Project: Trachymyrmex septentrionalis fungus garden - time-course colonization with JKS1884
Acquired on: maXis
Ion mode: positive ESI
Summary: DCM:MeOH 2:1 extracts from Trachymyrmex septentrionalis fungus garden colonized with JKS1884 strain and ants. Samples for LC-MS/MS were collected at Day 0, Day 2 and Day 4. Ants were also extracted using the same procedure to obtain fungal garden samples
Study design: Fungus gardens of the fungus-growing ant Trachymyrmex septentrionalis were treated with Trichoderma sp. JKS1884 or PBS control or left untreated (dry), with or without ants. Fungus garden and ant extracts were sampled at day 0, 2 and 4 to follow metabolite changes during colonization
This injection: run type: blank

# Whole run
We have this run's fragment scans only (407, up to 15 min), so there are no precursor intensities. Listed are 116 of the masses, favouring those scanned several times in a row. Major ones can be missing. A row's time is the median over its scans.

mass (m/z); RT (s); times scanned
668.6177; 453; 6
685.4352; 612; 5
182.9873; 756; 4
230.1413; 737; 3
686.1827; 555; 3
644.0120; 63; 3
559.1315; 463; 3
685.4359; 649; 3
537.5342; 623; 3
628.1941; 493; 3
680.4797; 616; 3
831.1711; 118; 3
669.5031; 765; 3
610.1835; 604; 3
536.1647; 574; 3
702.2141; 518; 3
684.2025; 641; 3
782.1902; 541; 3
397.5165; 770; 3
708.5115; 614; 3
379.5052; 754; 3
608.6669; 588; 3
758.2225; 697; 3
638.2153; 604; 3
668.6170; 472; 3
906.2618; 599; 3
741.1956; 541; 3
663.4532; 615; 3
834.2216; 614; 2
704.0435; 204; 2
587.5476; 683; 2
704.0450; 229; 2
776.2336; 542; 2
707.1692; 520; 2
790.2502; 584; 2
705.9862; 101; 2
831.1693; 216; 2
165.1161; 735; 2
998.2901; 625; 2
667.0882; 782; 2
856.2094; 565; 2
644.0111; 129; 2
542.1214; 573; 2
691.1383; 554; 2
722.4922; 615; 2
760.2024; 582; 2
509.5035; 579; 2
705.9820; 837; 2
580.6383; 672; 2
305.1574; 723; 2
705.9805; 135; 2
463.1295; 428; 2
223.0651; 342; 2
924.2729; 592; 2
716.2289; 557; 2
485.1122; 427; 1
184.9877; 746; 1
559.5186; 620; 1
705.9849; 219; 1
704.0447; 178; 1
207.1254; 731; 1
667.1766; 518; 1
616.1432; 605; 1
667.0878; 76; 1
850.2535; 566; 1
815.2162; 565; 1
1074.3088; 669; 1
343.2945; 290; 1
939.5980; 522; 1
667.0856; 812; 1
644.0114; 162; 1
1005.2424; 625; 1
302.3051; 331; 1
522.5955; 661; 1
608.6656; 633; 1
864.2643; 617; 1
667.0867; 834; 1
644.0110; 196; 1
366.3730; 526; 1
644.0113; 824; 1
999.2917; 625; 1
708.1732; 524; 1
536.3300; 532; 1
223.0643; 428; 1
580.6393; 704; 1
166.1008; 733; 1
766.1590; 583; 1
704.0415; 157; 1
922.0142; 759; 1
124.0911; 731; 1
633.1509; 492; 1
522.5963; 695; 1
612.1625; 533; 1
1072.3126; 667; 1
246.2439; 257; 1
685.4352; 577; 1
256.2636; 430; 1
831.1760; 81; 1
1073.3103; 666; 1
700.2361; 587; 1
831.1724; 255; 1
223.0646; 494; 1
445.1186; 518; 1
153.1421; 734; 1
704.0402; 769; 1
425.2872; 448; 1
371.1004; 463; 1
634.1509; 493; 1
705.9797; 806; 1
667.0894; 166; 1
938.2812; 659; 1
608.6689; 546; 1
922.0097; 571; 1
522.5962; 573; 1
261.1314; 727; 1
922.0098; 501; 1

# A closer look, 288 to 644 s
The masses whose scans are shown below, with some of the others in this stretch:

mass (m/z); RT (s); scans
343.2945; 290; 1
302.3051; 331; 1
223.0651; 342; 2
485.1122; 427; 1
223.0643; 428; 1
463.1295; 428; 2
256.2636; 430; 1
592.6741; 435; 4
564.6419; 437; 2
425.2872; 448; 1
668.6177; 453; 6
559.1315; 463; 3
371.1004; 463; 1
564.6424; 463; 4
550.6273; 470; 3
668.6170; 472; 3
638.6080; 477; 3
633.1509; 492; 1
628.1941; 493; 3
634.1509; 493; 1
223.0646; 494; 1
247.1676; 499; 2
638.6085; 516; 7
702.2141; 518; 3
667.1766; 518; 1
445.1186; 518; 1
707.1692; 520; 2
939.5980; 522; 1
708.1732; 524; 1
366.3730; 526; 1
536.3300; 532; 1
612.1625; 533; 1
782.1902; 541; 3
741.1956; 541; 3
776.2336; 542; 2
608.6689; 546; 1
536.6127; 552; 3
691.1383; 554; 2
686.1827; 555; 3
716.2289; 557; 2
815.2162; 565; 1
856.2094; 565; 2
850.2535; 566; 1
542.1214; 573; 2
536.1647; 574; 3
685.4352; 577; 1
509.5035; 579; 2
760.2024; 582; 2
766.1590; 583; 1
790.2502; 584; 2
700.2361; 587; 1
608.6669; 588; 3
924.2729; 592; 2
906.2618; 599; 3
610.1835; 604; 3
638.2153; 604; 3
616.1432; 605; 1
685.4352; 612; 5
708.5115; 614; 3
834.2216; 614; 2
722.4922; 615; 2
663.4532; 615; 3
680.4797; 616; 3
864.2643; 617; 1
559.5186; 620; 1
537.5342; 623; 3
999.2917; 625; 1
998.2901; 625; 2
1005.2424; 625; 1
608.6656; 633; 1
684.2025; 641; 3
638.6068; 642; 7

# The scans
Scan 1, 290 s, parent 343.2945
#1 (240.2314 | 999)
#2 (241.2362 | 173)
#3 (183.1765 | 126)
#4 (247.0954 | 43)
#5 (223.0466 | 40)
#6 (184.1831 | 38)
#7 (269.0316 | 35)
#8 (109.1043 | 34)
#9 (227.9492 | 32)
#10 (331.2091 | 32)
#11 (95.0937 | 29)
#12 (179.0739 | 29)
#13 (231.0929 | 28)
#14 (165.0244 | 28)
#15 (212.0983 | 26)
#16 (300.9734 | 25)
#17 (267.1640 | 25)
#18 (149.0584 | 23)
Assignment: Composition C19H39N2O3+; not identified further. A better scan would help confirm this.

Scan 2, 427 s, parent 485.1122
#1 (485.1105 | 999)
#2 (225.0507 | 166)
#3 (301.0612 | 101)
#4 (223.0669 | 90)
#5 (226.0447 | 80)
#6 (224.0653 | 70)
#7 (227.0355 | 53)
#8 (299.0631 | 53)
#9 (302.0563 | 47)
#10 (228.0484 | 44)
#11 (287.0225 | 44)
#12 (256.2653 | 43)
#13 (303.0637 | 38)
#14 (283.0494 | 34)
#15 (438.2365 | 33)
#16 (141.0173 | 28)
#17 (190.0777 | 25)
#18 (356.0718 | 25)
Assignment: Best ion formula, uncertain: C23H21F3N2NaO3S+. Another ion of the same compound would help confirm this.

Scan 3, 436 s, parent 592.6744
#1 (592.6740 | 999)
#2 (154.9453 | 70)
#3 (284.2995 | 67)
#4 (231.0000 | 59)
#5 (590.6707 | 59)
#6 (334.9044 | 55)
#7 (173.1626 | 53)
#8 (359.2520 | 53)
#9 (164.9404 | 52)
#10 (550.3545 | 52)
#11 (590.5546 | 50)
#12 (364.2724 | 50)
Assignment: Best ion formula, uncertain: C41H86N+. A better scan would help confirm this.

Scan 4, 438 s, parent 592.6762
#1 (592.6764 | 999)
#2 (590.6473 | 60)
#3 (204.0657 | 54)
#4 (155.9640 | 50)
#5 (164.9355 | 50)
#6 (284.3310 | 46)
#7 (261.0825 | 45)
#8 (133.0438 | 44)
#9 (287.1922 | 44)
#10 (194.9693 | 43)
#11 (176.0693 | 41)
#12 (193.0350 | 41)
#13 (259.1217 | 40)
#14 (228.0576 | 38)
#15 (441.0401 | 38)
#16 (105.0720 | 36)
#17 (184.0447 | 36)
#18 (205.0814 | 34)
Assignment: Best ion formula, uncertain: C41H86N+. A better scan would help confirm this.

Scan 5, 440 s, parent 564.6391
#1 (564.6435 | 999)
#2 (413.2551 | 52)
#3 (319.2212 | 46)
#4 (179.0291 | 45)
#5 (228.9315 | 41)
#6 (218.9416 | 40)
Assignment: Best ion formula, uncertain: C39H82N+. A better scan would help confirm this.

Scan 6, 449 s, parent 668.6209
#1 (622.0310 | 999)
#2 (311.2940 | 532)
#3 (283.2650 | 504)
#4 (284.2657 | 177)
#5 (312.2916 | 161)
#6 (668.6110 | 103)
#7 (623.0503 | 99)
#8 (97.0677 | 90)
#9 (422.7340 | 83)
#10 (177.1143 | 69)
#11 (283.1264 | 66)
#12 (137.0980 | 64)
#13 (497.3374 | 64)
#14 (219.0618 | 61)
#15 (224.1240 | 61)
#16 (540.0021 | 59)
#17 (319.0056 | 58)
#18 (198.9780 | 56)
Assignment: Best ion formula, uncertain: C41H82NO5+. A better scan would help confirm this.
Assigned peaks: 312.2916 C19H38NO2+; 311.2940 C20H39O2+; 283.2650 C18H35O2+

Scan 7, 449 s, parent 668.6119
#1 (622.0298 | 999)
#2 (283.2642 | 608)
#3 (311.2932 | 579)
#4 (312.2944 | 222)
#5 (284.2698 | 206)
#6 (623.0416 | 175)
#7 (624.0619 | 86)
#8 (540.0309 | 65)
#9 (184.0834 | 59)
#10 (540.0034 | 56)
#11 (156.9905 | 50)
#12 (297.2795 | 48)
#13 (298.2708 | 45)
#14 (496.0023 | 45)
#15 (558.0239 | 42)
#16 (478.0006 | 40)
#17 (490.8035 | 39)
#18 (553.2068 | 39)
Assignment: Best ion formula, uncertain: C41H82NO5+. A better scan would help confirm this. Some main peaks are unassigned, so the spectrum may be mixed.

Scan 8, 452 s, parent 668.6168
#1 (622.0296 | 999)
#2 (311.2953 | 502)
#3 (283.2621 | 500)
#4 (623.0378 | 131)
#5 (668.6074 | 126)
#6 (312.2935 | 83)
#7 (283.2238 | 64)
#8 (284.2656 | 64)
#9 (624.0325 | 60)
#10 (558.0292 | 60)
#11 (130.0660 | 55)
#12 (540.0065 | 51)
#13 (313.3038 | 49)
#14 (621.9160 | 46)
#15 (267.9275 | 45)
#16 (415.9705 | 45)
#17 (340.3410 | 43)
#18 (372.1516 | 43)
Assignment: Best ion formula, uncertain: C41H82NO5+. A better scan would help confirm this. Some main peaks are unassigned, so the spectrum may be mixed.

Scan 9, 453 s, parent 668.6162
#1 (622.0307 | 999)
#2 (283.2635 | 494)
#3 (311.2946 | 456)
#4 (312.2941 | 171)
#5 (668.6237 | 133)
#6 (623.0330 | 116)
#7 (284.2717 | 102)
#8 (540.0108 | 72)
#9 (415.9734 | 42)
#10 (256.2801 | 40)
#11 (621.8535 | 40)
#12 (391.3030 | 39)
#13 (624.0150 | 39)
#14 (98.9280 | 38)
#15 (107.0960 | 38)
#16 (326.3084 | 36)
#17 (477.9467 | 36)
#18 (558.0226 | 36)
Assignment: Best ion formula, uncertain: C41H82NO5+. A better scan would help confirm this. Some main peaks are unassigned, so the spectrum may be mixed.

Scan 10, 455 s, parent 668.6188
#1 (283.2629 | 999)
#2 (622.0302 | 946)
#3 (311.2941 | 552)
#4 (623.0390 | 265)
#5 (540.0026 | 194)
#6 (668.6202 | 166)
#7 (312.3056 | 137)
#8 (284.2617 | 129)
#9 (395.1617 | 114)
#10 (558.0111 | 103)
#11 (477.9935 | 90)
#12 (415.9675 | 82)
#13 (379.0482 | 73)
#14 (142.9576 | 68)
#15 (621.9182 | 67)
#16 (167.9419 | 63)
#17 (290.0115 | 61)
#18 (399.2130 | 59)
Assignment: Best ion formula, uncertain: C41H82NO5+.
Assigned peaks: 668.6202 C41H82NO5+ precursor; 311.2941 C20H39O2+; 284.2617 C17H34NO2+; 283.2629 C18H35O2+

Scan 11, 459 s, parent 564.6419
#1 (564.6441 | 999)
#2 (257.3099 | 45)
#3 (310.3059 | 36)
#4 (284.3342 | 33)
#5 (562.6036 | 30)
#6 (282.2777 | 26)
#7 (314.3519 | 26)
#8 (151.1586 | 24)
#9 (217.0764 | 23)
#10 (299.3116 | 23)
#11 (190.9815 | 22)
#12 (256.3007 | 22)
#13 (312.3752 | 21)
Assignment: Best ion formula, uncertain: C39H82N+.

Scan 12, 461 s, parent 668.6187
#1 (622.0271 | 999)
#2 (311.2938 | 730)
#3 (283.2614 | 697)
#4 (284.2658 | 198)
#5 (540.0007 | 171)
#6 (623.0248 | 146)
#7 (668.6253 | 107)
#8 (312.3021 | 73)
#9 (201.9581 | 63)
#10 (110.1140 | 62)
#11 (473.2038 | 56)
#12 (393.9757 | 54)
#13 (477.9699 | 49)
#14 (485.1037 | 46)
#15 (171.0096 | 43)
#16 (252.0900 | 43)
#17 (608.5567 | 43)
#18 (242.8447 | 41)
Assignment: Best ion formula, uncertain: C41H82NO5+. A better scan would help confirm this.

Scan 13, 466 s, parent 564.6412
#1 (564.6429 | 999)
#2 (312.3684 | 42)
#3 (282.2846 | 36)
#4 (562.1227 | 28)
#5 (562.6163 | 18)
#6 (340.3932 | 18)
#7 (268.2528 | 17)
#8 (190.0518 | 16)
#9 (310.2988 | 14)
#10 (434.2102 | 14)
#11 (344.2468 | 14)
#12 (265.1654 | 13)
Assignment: Composition C39H82N+; not identified further. A better scan would help confirm this.

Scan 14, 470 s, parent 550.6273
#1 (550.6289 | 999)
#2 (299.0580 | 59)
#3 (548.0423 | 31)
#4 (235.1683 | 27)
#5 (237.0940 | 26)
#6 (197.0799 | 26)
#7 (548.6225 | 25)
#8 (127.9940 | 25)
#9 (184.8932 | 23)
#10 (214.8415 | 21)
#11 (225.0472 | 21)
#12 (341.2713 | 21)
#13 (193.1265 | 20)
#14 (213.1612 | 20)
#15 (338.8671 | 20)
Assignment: Best ion formula, uncertain: C38H80N+.

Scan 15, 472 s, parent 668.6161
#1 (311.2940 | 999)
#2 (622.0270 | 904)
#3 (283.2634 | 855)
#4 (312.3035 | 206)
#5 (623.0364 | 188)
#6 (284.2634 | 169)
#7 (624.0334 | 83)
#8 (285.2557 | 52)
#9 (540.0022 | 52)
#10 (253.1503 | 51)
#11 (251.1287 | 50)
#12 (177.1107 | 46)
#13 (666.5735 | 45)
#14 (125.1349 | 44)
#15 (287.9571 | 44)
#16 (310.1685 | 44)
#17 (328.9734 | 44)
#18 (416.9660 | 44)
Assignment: Best ion formula, uncertain: C41H82NO5+. This spectrum alone may not be enough to confirm it.
Assigned peaks: 311.2940 C20H39O2+; 283.2634 C18H35O2+

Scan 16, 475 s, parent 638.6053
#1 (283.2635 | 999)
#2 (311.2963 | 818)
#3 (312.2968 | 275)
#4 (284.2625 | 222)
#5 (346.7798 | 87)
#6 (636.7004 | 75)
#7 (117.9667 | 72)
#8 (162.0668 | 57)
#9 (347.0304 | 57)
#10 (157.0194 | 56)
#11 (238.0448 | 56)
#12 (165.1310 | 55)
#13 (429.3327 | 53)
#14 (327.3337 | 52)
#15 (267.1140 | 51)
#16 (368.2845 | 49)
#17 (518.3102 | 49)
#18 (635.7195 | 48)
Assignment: Candidate ion formulas, none certain: C40H80NO4+ 0.14. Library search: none.

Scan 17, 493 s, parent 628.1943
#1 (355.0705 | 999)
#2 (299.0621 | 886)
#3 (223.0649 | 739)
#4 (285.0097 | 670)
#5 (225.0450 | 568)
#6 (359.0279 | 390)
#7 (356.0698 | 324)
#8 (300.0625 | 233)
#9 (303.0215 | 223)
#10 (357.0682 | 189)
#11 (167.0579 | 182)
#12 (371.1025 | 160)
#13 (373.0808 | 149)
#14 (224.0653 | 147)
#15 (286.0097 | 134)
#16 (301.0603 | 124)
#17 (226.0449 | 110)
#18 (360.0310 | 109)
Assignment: Likely siloxane background ion.

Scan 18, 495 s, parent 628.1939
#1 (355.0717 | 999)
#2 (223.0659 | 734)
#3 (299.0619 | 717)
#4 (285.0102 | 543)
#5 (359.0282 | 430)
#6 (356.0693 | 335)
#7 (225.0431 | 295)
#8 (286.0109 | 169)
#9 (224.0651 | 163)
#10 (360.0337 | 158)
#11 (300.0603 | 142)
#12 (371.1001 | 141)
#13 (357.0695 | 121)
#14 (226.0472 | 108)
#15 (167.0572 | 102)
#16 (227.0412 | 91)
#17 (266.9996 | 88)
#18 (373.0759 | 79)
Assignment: Likely siloxane background ion.

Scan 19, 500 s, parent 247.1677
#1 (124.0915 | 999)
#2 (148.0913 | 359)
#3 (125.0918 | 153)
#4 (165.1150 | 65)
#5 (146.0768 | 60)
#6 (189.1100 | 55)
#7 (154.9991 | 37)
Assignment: Best ion formula, uncertain: C12H19N6+. This spectrum alone may not be enough to confirm it. Some main peaks are unassigned, so the spectrum may be mixed.

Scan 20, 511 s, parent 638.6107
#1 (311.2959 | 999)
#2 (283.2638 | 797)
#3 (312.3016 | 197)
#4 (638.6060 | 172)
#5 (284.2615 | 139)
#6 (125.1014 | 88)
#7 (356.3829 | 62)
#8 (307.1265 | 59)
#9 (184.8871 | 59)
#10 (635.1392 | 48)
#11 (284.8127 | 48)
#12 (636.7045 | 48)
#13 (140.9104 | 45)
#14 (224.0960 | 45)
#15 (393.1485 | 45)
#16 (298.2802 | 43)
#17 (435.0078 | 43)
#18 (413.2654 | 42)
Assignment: Candidate ion formulas, none certain: C40H80NO4+ 0.21. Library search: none.

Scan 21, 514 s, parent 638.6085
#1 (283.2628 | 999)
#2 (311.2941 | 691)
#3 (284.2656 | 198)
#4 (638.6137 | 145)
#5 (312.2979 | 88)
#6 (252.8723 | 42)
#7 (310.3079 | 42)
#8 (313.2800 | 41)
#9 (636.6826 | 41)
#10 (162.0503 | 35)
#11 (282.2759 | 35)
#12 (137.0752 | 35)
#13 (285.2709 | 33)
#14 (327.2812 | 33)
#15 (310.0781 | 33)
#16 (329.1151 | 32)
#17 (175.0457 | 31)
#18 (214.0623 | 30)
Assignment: Candidate ion formulas, none certain: C40H80NO4+ 0.66. Under C40H80NO4+: assigned ions: 311.2941 C20H39O2+, 283.2628 C18H35O2+. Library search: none.

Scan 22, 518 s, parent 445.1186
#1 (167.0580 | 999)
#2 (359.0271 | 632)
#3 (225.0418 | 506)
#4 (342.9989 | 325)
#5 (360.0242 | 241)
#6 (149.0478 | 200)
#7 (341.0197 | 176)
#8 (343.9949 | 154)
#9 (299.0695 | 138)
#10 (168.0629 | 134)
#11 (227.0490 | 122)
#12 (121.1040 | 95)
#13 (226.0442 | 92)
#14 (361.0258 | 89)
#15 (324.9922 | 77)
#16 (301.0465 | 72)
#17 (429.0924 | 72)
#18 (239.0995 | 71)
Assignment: Likely siloxane background ion.

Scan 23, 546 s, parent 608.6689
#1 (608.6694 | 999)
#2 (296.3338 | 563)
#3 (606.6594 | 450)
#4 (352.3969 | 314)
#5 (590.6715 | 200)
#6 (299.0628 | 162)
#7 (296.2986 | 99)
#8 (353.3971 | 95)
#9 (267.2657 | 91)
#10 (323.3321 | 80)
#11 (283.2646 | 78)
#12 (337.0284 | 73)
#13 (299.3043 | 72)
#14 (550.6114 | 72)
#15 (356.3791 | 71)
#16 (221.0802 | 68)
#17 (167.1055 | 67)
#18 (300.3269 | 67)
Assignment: Best ion formula, uncertain: C41H86NO+.

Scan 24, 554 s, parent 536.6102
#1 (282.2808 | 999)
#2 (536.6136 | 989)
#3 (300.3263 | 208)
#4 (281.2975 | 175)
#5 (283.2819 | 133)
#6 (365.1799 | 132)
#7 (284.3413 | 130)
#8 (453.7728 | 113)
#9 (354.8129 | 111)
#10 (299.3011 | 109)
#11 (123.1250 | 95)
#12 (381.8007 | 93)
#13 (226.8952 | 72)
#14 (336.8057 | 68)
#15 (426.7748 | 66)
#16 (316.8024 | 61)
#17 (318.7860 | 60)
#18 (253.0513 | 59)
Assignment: Best ion formula, uncertain: C37H78N+. A better scan would help confirm this. Some main peaks are unassigned, so the spectrum may be mixed.

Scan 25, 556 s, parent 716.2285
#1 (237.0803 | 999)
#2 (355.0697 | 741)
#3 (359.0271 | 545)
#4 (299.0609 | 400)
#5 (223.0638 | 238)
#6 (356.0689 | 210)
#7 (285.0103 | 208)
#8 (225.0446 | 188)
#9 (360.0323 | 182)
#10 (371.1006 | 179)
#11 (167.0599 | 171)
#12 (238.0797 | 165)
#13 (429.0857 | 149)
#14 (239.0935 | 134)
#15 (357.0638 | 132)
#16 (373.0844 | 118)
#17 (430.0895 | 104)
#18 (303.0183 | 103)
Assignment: Likely siloxane background ion.

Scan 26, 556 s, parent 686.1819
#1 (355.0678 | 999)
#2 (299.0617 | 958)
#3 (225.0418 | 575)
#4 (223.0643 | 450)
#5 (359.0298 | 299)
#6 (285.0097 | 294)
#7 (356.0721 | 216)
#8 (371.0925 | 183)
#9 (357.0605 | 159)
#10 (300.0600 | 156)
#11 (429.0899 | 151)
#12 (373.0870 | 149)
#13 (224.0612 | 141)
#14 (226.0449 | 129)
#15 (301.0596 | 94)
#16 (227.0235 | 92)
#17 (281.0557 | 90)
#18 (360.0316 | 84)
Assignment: Likely siloxane background ion. A better scan would help confirm this.

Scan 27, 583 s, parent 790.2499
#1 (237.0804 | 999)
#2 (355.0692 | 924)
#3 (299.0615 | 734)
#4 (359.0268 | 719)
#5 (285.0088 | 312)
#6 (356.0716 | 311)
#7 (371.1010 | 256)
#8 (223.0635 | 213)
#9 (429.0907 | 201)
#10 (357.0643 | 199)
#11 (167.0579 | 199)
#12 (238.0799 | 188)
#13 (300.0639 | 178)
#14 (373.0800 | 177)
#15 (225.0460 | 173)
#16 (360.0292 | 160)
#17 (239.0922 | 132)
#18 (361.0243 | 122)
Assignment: Likely siloxane background ion.

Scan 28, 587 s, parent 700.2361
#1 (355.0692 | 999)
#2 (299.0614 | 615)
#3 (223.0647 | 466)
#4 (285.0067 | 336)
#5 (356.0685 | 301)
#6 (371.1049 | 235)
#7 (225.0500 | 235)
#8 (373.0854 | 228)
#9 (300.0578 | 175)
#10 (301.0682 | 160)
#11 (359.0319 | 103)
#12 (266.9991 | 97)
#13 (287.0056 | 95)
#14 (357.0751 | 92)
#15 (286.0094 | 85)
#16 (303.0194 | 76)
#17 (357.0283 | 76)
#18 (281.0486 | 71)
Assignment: Likely siloxane background ion.

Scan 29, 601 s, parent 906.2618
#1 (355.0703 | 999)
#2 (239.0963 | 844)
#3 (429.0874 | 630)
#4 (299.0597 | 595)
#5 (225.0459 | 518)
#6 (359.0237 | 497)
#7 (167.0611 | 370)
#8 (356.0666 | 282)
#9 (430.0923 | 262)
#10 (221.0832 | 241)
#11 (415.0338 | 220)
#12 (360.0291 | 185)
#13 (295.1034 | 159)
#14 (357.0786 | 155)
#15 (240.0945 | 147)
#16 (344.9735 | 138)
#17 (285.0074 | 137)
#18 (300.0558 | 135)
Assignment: Likely siloxane background ion.

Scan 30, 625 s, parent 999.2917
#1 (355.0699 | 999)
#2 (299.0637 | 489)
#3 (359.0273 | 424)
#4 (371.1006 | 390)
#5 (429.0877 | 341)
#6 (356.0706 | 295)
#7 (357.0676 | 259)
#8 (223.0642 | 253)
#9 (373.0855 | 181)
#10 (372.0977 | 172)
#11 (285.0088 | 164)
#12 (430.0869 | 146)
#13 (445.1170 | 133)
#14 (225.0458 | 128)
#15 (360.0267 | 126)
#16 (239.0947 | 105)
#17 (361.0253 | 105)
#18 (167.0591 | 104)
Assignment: Likely siloxane background ion.

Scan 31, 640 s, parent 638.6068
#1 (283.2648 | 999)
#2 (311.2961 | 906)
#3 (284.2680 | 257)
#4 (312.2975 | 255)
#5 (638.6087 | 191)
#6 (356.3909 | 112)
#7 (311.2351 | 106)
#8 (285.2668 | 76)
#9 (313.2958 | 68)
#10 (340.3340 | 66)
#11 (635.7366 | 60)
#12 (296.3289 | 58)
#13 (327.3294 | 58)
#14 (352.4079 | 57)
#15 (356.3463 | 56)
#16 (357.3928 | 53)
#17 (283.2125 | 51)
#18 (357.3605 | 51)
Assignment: Best ion formula, uncertain: C40H80NO4+.
Assigned peaks: 638.6087 C40H80NO4+ precursor; 356.3909 C23H50NO+; 327.3294 C21H43O2+; 311.2961 C20H39O2+; 283.2648 C18H35O2+

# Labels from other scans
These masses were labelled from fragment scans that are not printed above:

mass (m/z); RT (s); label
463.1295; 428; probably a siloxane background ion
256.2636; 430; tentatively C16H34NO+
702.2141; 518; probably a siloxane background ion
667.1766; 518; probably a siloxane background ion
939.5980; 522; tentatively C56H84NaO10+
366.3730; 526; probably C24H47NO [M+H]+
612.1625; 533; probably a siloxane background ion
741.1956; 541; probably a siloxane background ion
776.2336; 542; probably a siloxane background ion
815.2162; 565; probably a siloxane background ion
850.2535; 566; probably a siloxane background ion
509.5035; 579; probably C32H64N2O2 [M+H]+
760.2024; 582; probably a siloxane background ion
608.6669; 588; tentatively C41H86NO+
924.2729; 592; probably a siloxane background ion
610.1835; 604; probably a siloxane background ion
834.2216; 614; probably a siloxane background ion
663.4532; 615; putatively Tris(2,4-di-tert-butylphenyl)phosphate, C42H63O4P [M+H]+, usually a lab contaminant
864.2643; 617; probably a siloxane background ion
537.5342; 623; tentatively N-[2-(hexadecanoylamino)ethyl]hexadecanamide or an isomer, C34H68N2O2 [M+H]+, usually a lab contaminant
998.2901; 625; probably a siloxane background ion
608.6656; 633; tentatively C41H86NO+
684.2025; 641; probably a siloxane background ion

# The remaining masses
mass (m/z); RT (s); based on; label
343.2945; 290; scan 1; probably C19H39N2O3+
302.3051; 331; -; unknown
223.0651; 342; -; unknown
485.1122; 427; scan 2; tentatively C23H21F3N2NaO3S+
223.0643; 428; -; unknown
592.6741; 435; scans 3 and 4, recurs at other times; tentatively C41H86N+ (perhaps background, or a peak's tail)
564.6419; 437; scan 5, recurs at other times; tentatively C39H82N+ (perhaps background, or a peak's tail)
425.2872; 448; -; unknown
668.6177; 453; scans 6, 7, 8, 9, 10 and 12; tentatively C41H82NO5+
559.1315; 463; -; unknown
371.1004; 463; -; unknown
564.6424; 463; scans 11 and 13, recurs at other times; tentatively C39H82N+ (perhaps background, or a peak's tail)
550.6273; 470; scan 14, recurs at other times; tentatively C38H80N+ (perhaps background, or a peak's tail)
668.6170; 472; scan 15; tentatively C41H82NO5+
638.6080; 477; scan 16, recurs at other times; unknown (perhaps background, or a peak's tail)
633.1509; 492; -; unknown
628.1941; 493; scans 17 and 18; probably a siloxane background ion
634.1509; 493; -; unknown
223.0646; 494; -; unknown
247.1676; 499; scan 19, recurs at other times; tentatively C12H19N6+ (the spectrum may be mixed) (perhaps background, or a peak's tail)
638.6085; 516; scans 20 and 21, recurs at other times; unknown (perhaps background, or a peak's tail)
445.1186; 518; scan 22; probably a siloxane background ion
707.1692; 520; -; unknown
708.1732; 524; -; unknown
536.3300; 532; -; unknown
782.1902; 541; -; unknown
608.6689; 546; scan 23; tentatively C41H86NO+
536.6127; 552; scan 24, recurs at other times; tentatively C37H78N+ (the spectrum may be mixed) (perhaps background, or a peak's tail)
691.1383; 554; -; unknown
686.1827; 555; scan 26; probably a siloxane background ion
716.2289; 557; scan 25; probably a siloxane background ion
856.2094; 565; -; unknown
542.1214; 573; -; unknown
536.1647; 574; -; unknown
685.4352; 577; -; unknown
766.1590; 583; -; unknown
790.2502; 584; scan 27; probably a siloxane background ion
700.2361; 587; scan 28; probably a siloxane background ion
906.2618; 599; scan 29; probably a siloxane background ion
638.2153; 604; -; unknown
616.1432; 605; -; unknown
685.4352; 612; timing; probably [M+Na]+ of the molecule that gives 663.4532 (putatively Tris(2,4-di-tert-butylphenyl)phosphate), usually a lab contaminant
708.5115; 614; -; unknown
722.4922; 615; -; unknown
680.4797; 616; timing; probably [M+NH4]+ of the molecule that gives 663.4532 (putatively Tris(2,4-di-tert-butylphenyl)phosphate), usually a lab contaminant
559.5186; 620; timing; probably [M+Na]+ of the molecule that gives 537.5342 (tentatively N-[2-(hexadecanoylamino)ethyl]hexadecanamide or an isomer), usually a lab contaminant
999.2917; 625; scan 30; probably a siloxane background ion
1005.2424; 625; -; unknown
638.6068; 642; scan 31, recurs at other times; tentatively C40H80NO4+ (perhaps background, or a peak's tail)

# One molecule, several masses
- At 615 s, 3 masses probably come from one molecule, putatively Tris(2,4-di-tert-butylphenyl)phosphate (C42H63O4P), usually a lab contaminant: 663.4532 [M+H]+, 685.4352 [M+Na]+ and 680.4797 [M+NH4]+.
- At 623 s, 2 masses probably come from one molecule, tentatively N-[2-(hexadecanoylamino)ethyl]hexadecanamide or an isomer (C34H68N2O2), usually a lab contaminant: 537.5342 [M+H]+ and 559.5186 [M+Na]+.